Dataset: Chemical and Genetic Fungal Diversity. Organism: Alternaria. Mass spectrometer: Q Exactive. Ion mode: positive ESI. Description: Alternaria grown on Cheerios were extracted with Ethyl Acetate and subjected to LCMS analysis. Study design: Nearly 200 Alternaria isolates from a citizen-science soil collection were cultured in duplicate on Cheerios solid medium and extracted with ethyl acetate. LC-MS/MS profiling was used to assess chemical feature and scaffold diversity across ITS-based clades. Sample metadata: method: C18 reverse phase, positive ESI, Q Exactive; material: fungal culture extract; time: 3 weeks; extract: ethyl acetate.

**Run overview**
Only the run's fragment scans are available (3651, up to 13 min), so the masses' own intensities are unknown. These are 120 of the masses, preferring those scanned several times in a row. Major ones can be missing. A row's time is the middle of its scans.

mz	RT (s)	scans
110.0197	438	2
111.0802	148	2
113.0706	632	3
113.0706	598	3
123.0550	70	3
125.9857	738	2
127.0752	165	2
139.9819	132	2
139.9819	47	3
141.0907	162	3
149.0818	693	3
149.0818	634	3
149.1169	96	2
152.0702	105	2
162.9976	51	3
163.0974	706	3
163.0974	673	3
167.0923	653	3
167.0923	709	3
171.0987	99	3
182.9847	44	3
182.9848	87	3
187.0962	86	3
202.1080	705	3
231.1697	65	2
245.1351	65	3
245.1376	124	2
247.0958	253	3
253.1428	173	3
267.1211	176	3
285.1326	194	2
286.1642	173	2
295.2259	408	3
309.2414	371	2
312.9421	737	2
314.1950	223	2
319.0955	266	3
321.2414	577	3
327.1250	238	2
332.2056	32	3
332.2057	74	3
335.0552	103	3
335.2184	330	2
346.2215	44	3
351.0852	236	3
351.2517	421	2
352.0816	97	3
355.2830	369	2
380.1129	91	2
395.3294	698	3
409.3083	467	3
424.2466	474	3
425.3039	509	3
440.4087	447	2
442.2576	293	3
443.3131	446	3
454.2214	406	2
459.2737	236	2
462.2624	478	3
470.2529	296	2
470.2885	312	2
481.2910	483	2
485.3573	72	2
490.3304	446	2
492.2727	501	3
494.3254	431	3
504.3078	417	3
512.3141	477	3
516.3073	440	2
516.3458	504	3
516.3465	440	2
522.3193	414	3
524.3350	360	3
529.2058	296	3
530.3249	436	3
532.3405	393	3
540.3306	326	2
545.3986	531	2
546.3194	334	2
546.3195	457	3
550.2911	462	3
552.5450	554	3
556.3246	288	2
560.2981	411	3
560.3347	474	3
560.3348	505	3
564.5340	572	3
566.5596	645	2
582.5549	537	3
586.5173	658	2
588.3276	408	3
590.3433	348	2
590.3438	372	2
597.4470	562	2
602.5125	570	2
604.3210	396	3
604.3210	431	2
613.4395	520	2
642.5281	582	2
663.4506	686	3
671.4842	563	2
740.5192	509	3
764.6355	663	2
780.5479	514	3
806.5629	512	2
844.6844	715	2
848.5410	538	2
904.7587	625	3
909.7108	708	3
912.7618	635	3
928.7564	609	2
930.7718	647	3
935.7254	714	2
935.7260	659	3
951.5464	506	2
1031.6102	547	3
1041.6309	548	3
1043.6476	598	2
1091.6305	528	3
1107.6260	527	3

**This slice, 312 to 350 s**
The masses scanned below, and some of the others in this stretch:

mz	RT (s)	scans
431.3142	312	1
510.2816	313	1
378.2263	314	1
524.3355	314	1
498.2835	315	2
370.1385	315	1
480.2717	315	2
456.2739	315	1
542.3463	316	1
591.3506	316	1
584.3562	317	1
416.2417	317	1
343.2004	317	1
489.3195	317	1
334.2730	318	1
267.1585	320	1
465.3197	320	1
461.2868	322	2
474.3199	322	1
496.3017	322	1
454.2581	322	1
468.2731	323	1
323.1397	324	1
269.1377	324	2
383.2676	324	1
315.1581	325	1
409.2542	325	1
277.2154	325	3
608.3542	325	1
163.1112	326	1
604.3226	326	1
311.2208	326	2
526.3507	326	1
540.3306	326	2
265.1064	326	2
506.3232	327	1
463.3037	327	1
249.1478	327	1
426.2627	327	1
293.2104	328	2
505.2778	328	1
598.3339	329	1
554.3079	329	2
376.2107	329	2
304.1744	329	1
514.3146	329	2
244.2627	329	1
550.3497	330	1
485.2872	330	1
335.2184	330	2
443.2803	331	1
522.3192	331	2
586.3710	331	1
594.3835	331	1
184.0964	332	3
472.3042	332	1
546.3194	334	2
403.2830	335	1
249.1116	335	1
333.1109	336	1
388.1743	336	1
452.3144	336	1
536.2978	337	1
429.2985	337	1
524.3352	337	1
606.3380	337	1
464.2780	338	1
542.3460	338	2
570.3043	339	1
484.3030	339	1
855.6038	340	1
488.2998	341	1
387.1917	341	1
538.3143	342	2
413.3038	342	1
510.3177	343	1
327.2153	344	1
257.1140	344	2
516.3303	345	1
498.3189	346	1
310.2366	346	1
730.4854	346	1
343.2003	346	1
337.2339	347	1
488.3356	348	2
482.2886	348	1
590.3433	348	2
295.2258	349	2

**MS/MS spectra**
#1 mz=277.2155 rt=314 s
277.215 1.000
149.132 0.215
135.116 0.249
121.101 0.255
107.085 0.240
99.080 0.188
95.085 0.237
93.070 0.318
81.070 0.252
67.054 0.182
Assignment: The ion is C18H29O2+. Estimated probability 1.00.
Fragment ions: 67.054 C5H7+; 81.070 C6H9+; 93.070 C7H9+; 95.085 C7H11+; 99.080 C6H11O+; 107.085 C8H11+; 135.116 C10H15+; 149.132 C11H17+; 277.215 precursor

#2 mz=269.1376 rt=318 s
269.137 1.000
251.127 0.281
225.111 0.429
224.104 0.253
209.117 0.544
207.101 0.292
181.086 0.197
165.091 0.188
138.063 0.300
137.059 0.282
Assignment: C14H21O5+; most likely C14H20O5 as [M+H]+. No structure assigned. Estimated probability 0.96.
Candidates for C14H20O5 [M+H]+, with the chance of each: 19% COc1cc(C(C)=CC(C)(O)C(C)O)oc(=O)c1C; 81% not listed
Fragment ions: 137.059 C8H9O2+; 165.091 C10H13O2+; 181.086 C10H13O3+; 207.101 C12H15O3+; 209.117 C12H17O3+; 224.104 C12H16O4+•; 225.111 C12H17O4+; 251.127 C14H19O4+; 269.137 precursor

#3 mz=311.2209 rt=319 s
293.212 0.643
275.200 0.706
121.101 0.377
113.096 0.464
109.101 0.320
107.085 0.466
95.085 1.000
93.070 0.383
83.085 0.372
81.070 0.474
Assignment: The ion is C18H31O4+. Estimated probability 1.00.
Fragment ions: 81.070 C6H9+; 83.085 C6H11+; 93.070 C7H9+; 95.085 C7H11+; 107.085 C8H11+; 109.101 C8H13+; 113.096 C7H13O+; 275.200 C18H27O2+

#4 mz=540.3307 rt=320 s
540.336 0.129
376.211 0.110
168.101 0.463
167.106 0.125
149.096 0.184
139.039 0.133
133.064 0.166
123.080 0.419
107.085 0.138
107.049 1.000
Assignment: Ion formula probably C32H46NO6+. Estimated probability 0.63.
Fragment ions: 107.049 C7H7O+; 107.085 C8H11+; 123.080 C8H11O+; 133.064 C9H9O+; 139.039 C7H7O3+; 149.096 C10H13O+; 167.106 C10H15O2+; 168.101 C9H14NO2+; 376.211 C21H30NO5+; 540.336 precursor

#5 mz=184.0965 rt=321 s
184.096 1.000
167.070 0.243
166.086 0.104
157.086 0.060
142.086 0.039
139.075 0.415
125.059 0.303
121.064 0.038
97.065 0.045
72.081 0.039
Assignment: C9H14NO3+; most likely C9H13NO3 as [M+H]+. No structure assigned. Estimated probability 0.91.
Candidates for C9H13NO3 [M+H]+, with the chance of each: 15% 3-Aipta, CC(=O)C1=C(O)C(C(C)C)NC1=O; 85% not listed
Fragment ions: 72.081 C4H10N+; 97.065 C6H9O+; 121.064 C8H9O+; 125.059 C7H9O2+; 139.075 C8H11O2+; 142.086 C7H12NO2+; 157.086 C8H13O3+; 166.086 C9H12NO2+; 167.070 C9H11O3+; 184.096 precursor

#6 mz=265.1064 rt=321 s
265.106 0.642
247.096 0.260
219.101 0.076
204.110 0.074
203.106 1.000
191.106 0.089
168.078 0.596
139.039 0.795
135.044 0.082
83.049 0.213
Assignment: The ion is C14H17O5+. Estimated probability 1.00.
Fragment ions: 83.049 C5H7O+; 135.044 C8H7O2+; 139.039 C7H7O3+; 168.078 C9H12O3+•; 191.106 C12H15O2+; 203.106 C13H15O2+; 219.101 C13H15O3+; 247.096 C14H15O4+; 265.106 precursor

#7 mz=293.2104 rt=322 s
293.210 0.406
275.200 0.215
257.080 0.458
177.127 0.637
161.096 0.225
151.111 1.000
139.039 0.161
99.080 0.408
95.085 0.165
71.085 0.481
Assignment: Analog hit: FA 18:3;O | [M+H]+ | delta -2.0157 | -H2. Ion C18H29O3+, neutral C18H28O3. The scaffold is a hypothesis.
Fragment ions: 71.085 C5H11+; 95.085 C7H11+; 99.080 C6H11O+; 151.111 C10H15O+; 161.096 C11H13O+; 177.127 C12H17O+; 275.200 C18H27O2+; 293.210 precursor

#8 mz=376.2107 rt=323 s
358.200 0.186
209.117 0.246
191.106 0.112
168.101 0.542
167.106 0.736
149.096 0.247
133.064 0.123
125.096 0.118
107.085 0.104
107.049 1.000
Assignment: C21H30NO5+; most likely C21H29NO5 as [M+H]+. No structure assigned. Estimated probability 0.92. Likely class: Benzene and substituted derivatives.
Fragment ions: 107.049 C7H7O+; 107.085 C8H11+; 125.096 C8H13O+; 133.064 C9H9O+; 149.096 C10H13O+; 167.106 C10H15O2+; 168.101 C9H14NO2+; 191.106 C12H15O2+; 209.117 C12H17O3+; 358.200 C21H28NO4+

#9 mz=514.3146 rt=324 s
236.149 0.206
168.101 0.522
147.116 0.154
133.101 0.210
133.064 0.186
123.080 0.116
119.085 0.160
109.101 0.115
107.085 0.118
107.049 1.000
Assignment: The ion is C30H44NO6+. Estimated probability 1.00.
Fragment ions: 107.049 C7H7O+; 107.085 C8H11+; 109.101 C8H13+; 119.085 C9H11+; 123.080 C8H11O+; 133.064 C9H9O+; 168.101 C9H14NO2+; 236.149 C10H22NO5+

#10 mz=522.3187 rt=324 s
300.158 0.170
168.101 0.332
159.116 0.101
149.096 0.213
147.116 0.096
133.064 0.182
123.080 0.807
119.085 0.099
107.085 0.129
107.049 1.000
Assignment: Ion formula probably C30H45NNaO5+. This ion alone may not settle the call. Estimated probability 0.55.
Fragment ions: 107.049 C7H7O+; 107.085 C8H11+; 119.085 C9H11+; 123.080 C8H11O+; 133.064 C9H9O+; 149.096 C10H13O+; 159.116 C12H15+; 168.101 C9H14NO2+; 300.158 C18H22NO3+

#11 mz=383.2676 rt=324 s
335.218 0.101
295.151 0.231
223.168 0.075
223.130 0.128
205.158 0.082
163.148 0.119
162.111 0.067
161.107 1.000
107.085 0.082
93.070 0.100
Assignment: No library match. Ranked ion formulas (unconfirmed): C24H35N2O2+, score 0.17. Fragments with one fitting formula: 163.148 C12H19+, 161.107 C10H13N2+, 107.085 C8H11+, 93.070 C7H9+.

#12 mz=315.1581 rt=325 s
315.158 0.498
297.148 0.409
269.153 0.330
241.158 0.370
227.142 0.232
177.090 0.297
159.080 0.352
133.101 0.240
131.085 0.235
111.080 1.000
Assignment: The ion is C19H23O4+. Estimated probability 1.00.
Fragment ions: 111.080 C7H11O+; 131.085 C10H11+; 159.080 C11H11O+; 177.090 C11H13O2+; 227.142 C16H19O+; 241.158 C17H21O+; 269.153 C18H21O2+; 297.148 C19H21O3+; 315.158 precursor

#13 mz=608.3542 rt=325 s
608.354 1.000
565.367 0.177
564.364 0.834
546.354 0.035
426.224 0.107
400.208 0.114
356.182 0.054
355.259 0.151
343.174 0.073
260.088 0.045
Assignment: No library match. Ranked ion formulas (unconfirmed): C34H51NNaO7+, score 0.14. Neutral losses: CO2 to 564.364.

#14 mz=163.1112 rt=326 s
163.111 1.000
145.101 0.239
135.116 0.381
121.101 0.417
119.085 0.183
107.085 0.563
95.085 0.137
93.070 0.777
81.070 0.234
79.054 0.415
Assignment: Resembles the [M+H-H2O]+ spectrum of 3-(2-methylpropyl)-3a,4,5,6-tetrahydro-2-benzofuran-1(3h)-one (CC(C)CC1OC(=O)C2=CCCCC21, m/z 177.1274); the precursor differs by -CH2. Ion formula C11H15O+. The link is tentative.
Fragment ions: 79.054 C6H7+; 81.070 C6H9+; 93.070 C7H9+; 95.085 C7H11+; 107.085 C8H11+; 119.085 C9H11+; 135.116 C10H15+; 145.101 C11H13+; 163.111 precursor

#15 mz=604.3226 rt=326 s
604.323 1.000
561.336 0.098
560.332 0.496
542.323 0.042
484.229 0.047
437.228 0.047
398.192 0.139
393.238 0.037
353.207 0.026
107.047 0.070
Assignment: Ion formula probably C34H47NNaO7+. Estimated probability 0.82.
Fragment ions: 107.047 C5H8NaO+; 353.207 C21H30NaO3+; 393.238 C24H34NaO3+; 398.192 C21H29NNaO5+; 437.228 C25H34NaO5+; 484.229 C25H35NNaO7+; 542.323 C33H45NNaO4+; 560.332 C33H47NNaO5+; 604.323 precursor

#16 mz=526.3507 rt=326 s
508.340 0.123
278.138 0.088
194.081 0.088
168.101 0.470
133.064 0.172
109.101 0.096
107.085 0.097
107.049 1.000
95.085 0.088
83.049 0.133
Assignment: The ion is C32H48NO5+. Estimated probability 0.98.
Fragment ions: 83.049 C5H7O+; 95.085 C7H11+; 107.049 C7H7O+; 107.085 C8H11+; 109.101 C8H13+; 133.064 C9H9O+; 168.101 C9H14NO2+; 194.081 C10H12NO3+; 278.138 C15H20NO4+; 508.340 C32H46NO4+

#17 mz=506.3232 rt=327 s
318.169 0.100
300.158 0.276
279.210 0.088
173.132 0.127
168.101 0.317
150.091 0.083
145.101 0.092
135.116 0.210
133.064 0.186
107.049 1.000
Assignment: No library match. Ranked ion formulas (unconfirmed): C32H44NO4+, score 0.64. If C32H44NO4+: fragments: 318.169 C18H24NO4+, 300.158 C18H22NO3+, 279.210 C21H27+, 173.132 C13H17+, 168.101 C9H14NO2+, 150.091 C9H12NO+, 145.101 C11H13+, 135.116 C10H15+, 133.064 C9H9O+, 107.049 C7H7O+.

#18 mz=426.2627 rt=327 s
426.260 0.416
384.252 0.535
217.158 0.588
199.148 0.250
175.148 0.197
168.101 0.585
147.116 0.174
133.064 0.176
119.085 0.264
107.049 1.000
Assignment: The ion is C26H36NO4+. Estimated probability 0.99.
Fragment ions: 107.049 C7H7O+; 119.085 C9H11+; 133.064 C9H9O+; 168.101 C9H14NO2+; 175.148 C13H19+; 199.148 C15H19+; 217.158 C15H21O+; 384.252 C24H34NO3+; 426.260 precursor

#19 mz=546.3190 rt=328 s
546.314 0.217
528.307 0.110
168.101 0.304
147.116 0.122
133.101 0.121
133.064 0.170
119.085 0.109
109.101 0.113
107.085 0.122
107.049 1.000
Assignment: C34H44NO5+; most likely C34H43NO5 as [M+H]+. No structure assigned. Estimated probability 0.77.
Fragment ions: 107.049 C7H7O+; 107.085 C8H11+; 109.101 C8H13+; 119.085 C9H11+; 133.064 C9H9O+; 168.101 C9H14NO2+; 546.314 precursor

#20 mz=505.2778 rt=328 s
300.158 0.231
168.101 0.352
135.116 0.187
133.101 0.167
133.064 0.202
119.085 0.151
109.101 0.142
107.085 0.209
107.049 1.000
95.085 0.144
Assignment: The ion is C28H41O8+. Estimated probability 0.91.
Fragment ions: 95.085 C7H11+; 107.049 C7H7O+; 107.085 C8H11+; 109.101 C8H13+; 119.085 C9H11+; 133.064 C9H9O+; 135.116 C10H15+

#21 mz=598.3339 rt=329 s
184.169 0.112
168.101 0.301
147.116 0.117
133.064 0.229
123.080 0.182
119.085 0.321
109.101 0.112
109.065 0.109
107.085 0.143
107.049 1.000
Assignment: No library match. Ranked ion formulas (unconfirmed): C32H49NNaO8+, score 0.18. Fragments with one fitting formula: 123.080 C8H11O+, 119.085 C9H11+, 109.101 C8H13+, 109.065 C7H9O+, 107.085 C8H11+, 107.049 C7H7O+.

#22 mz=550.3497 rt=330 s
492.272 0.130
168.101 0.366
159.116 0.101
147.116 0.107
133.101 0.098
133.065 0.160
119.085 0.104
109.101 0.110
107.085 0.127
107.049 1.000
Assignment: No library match. Ranked ion formulas (unconfirmed): C27H53NO8P+, score 0.22; C34H48NO5+, score 0.17. Fragments with one fitting formula: 159.116 C12H15+, 119.085 C9H11+, 109.101 C8H13+, 107.085 C8H11+, 107.049 C7H7O+.

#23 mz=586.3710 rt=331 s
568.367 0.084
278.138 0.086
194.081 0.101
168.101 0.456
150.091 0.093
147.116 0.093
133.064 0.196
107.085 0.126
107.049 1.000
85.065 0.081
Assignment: Ion formula probably C34H52NO7+. Estimated probability 0.63.
Fragment ions: 85.065 C5H9O+; 107.049 C7H7O+; 107.085 C8H11+; 133.064 C9H9O+; 150.091 C9H12NO+; 168.101 C9H14NO2+; 194.081 C10H12NO3+; 278.138 C15H20NO4+

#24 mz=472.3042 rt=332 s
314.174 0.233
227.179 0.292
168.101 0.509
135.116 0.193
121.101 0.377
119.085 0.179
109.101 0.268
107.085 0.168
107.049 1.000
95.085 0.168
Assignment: The ion is C28H42NO5+. Estimated probability 1.00.
Fragment ions: 95.085 C7H11+; 107.049 C7H7O+; 107.085 C8H11+; 109.101 C8H13+; 119.085 C9H11+; 135.116 C10H15+; 168.101 C9H14NO2+; 227.179 C17H23+; 314.174 C19H24NO3+

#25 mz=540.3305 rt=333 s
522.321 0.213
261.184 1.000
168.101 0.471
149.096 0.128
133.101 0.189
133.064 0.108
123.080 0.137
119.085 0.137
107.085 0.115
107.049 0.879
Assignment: Ion formula probably C32H46NO6+. Estimated probability 0.78.
Fragment ions: 107.049 C7H7O+; 107.085 C8H11+; 119.085 C9H11+; 123.080 C8H11O+; 133.064 C9H9O+; 149.096 C10H13O+; 168.101 C9H14NO2+; 261.184 C17H25O2+; 522.321 C32H44NO5+

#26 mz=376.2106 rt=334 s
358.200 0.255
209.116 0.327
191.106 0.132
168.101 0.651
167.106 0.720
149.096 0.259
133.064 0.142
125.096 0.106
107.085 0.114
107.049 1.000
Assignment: C21H30NO5+; most likely C21H29NO5 as [M+H]+. No structure assigned. Estimated probability 0.92. Likely class: Benzene and substituted derivatives.
Fragment ions: 107.049 C7H7O+; 107.085 C8H11+; 125.096 C8H13O+; 133.064 C9H9O+; 149.096 C10H13O+; 167.106 C10H15O2+; 168.101 C9H14NO2+; 191.106 C12H15O2+; 209.116 C12H17O3+; 358.200 C21H28NO4+

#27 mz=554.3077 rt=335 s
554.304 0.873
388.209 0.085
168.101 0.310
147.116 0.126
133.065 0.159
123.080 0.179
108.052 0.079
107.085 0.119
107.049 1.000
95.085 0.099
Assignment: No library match. Ranked ion formulas (unconfirmed): C30H45NNaO7+, score 0.23. Fragments with one fitting formula: 123.080 C8H11O+, 107.085 C8H11+, 107.049 C7H7O+, 95.085 C7H11+.

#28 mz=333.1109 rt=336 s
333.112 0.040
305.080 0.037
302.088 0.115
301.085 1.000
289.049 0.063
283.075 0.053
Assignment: C21H17O4+; most likely C21H16O4 as [M+H]+. No structure assigned. Estimated probability 0.71.
Fragment ions: 283.075 C20H11O2+; 301.085 C20H13O3+; 333.112 precursor

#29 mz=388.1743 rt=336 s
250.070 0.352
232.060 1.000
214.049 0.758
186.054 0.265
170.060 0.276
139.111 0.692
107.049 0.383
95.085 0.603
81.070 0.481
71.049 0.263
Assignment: The ion is C21H26NO6+. Estimated probability 0.98.
Fragment ions: 71.049 C4H7O+; 81.070 C6H9+; 95.085 C7H11+; 107.049 C7H7O+; 139.111 C9H15O+; 170.060 C11H8NO+; 186.054 C11H8NO2+; 214.049 C12H8NO3+; 232.060 C12H10NO4+; 250.070 C12H12NO5+

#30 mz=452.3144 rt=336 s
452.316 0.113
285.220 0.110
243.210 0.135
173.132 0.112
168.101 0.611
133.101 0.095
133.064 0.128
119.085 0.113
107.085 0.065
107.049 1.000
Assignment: C29H42NO3+; most likely C29H41NO3 as [M+H]+. No structure assigned. Estimated probability 0.92.
Candidates for C29H41NO3 [M+H]+, with the chance of each: 11% CCC=CCC=CCC=CCC=CCC=CCCCC(=O)NC(CO)Cc1ccc(O)cc1 (in silico); 89% not listed
Fragment ions: 107.049 C7H7O+; 107.085 C8H11+; 119.085 C9H11+; 133.064 C9H9O+; 168.101 C9H14NO2+; 173.132 C13H17+; 243.210 C18H27+; 285.220 C20H29O+; 452.316 precursor

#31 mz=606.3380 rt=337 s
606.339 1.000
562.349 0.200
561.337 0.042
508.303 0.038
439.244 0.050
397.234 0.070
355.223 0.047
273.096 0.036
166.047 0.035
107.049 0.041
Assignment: C34H49NNaO7+; most likely C34H49NO7 as [M+Na]+. No structure assigned. Estimated probability 0.85.
Fragment ions: 107.049 C7H7O+; 166.047 C6H9NNaO3+; 273.096 C12H17O7+; 355.223 C21H32NaO3+; 397.234 C23H34NaO4+; 439.244 C25H36NaO5+; 562.349 C33H49NNaO5+; 606.339 precursor

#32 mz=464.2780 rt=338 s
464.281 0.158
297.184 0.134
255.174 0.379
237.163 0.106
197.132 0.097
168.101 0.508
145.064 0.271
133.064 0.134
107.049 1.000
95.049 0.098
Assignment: The ion is C29H38NO4+. Estimated probability 0.99.
Fragment ions: 95.049 C6H7O+; 107.049 C7H7O+; 133.064 C9H9O+; 145.064 C10H9O+; 168.101 C9H14NO2+; 197.132 C15H17+; 237.163 C18H21+; 255.174 C18H23O+; 297.184 C20H25O2+; 464.281 precursor

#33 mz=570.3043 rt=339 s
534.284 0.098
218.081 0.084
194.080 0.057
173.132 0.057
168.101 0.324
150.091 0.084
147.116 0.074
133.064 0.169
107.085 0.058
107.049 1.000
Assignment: The ion is C32H44NO8+. Estimated probability 0.96.
Fragment ions: 107.049 C7H7O+; 107.085 C8H11+; 133.064 C9H9O+; 150.091 C9H12NO+; 168.101 C9H14NO2+; 173.132 C13H17+; 194.080 C10H12NO3+; 218.081 C12H12NO3+; 534.284 C32H40NO6+

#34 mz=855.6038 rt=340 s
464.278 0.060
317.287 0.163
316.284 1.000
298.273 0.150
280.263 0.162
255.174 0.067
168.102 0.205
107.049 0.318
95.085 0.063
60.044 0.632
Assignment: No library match. No formula scored well. Fragments with one fitting formula: 107.049 C7H7O+, 95.085 C7H11+, 60.044 C2H6NO+.

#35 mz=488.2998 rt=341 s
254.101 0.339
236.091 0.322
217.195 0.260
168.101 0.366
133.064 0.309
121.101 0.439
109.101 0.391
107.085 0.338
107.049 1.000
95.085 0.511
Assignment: C28H42NO6+; most likely C28H41NO6 as [M+H]+. No structure assigned. A better scan would help confirm this. Estimated probability 0.76.
Fragment ions: 95.085 C7H11+; 107.049 C7H7O+; 107.085 C8H11+; 109.101 C8H13+; 133.064 C9H9O+; 168.101 C9H14NO2+; 217.195 C16H25+; 236.091 C12H14NO4+; 254.101 C12H16NO5+

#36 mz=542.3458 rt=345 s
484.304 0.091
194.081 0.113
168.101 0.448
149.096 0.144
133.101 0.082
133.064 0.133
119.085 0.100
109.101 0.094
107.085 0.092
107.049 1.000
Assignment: Ion formula probably C32H48NO6+. Estimated probability 0.63.
Fragment ions: 107.049 C7H7O+; 107.085 C8H11+; 109.101 C8H13+; 119.085 C9H11+; 133.064 C9H9O+; 149.096 C10H13O+; 168.101 C9H14NO2+; 194.081 C10H12NO3+; 484.304 C29H42NO5+

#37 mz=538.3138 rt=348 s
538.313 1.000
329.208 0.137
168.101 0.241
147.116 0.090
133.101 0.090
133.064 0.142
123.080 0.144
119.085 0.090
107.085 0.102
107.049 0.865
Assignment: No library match. Ranked ion formulas (unconfirmed): C25H49NO9P+, score 0.40. Fragments with one fitting formula: 123.080 C8H11O+, 119.085 C9H11+, 107.085 C8H11+, 107.049 C7H7O+.

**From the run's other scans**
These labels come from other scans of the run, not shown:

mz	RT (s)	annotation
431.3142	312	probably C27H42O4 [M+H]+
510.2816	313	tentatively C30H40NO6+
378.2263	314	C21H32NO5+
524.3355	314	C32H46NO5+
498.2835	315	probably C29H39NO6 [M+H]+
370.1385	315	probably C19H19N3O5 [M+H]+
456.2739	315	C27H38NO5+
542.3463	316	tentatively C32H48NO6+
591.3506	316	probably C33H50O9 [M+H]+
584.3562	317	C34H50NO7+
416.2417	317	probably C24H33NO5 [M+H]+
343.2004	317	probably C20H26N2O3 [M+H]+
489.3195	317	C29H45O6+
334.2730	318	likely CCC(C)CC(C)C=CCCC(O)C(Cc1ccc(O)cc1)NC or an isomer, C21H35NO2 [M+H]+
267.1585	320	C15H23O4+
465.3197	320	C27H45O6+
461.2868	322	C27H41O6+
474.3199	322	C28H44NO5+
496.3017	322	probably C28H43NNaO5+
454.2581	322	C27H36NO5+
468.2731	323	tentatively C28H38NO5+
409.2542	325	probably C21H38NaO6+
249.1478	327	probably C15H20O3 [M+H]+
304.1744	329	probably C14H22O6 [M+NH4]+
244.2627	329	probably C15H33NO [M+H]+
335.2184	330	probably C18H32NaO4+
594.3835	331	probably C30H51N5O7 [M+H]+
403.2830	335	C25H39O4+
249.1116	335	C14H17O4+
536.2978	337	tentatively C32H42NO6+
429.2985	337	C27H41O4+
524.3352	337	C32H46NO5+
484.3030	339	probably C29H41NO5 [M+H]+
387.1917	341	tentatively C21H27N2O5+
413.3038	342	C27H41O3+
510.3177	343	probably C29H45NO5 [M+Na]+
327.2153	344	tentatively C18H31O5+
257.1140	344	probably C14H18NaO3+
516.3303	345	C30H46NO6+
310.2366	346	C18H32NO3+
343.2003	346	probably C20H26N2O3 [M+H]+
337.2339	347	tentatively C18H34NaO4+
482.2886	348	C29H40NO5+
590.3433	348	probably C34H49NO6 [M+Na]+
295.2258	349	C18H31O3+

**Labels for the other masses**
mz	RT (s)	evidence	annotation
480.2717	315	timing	probably [M+H-H2O]+ of the molecule that gives 498.2835 (C29H39NO6)
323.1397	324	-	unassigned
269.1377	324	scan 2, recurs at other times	probably C14H20O5 [M+H]+ (perhaps background, or a peak's tail)
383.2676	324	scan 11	unassigned
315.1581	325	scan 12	C19H23O4+
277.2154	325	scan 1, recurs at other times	C18H29O2+ (perhaps background, or a peak's tail)
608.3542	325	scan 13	unassigned
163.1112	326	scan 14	C11H15O+
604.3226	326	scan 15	tentatively C34H47NNaO7+
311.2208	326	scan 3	C18H31O4+
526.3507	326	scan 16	C32H48NO5+
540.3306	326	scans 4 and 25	tentatively C32H46NO6+
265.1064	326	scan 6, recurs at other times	C14H17O5+ (perhaps background, or a peak's tail)
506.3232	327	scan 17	unassigned
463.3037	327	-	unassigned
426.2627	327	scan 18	C26H36NO4+
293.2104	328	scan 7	probably C18H28O3 [M+H]+
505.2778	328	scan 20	C28H41O8+
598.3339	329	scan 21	unassigned
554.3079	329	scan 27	unassigned
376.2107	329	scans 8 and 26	probably C21H29NO5 [M+H]+
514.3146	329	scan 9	C30H44NO6+
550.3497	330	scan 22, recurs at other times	unassigned (perhaps background, or a peak's tail)
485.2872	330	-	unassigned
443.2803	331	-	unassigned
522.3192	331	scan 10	tentatively C30H45NNaO5+
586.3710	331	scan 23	tentatively C34H52NO7+
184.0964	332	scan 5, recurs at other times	probably C9H13NO3 [M+H]+ (perhaps background, or a peak's tail)
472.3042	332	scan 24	C28H42NO5+
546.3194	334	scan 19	probably C34H43NO5 [M+H]+
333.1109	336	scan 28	probably C21H16O4 [M+H]+
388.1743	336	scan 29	C21H26NO6+
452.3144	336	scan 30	probably C29H41NO3 [M+H]+
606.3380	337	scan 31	probably C34H49NO7 [M+Na]+
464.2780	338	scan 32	C29H38NO4+
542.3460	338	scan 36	tentatively C32H48NO6+
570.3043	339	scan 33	C32H44NO8+
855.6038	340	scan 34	unassigned
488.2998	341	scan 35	probably C28H41NO6 [M+H]+
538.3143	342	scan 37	unassigned
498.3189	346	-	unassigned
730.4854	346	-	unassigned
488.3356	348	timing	probably [M+H]+ of the molecule that gives 510.3177 (C29H45NO5)

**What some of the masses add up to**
- At 315 s, 2 masses probably come from one molecule, C29H39NO6: 498.2835 [M+H]+ and 480.2717 [M+H-H2O]+.
- At 343 s, 2 masses probably come from one molecule, C29H45NO5: 510.3177 [M+Na]+ and 488.3356 [M+H]+.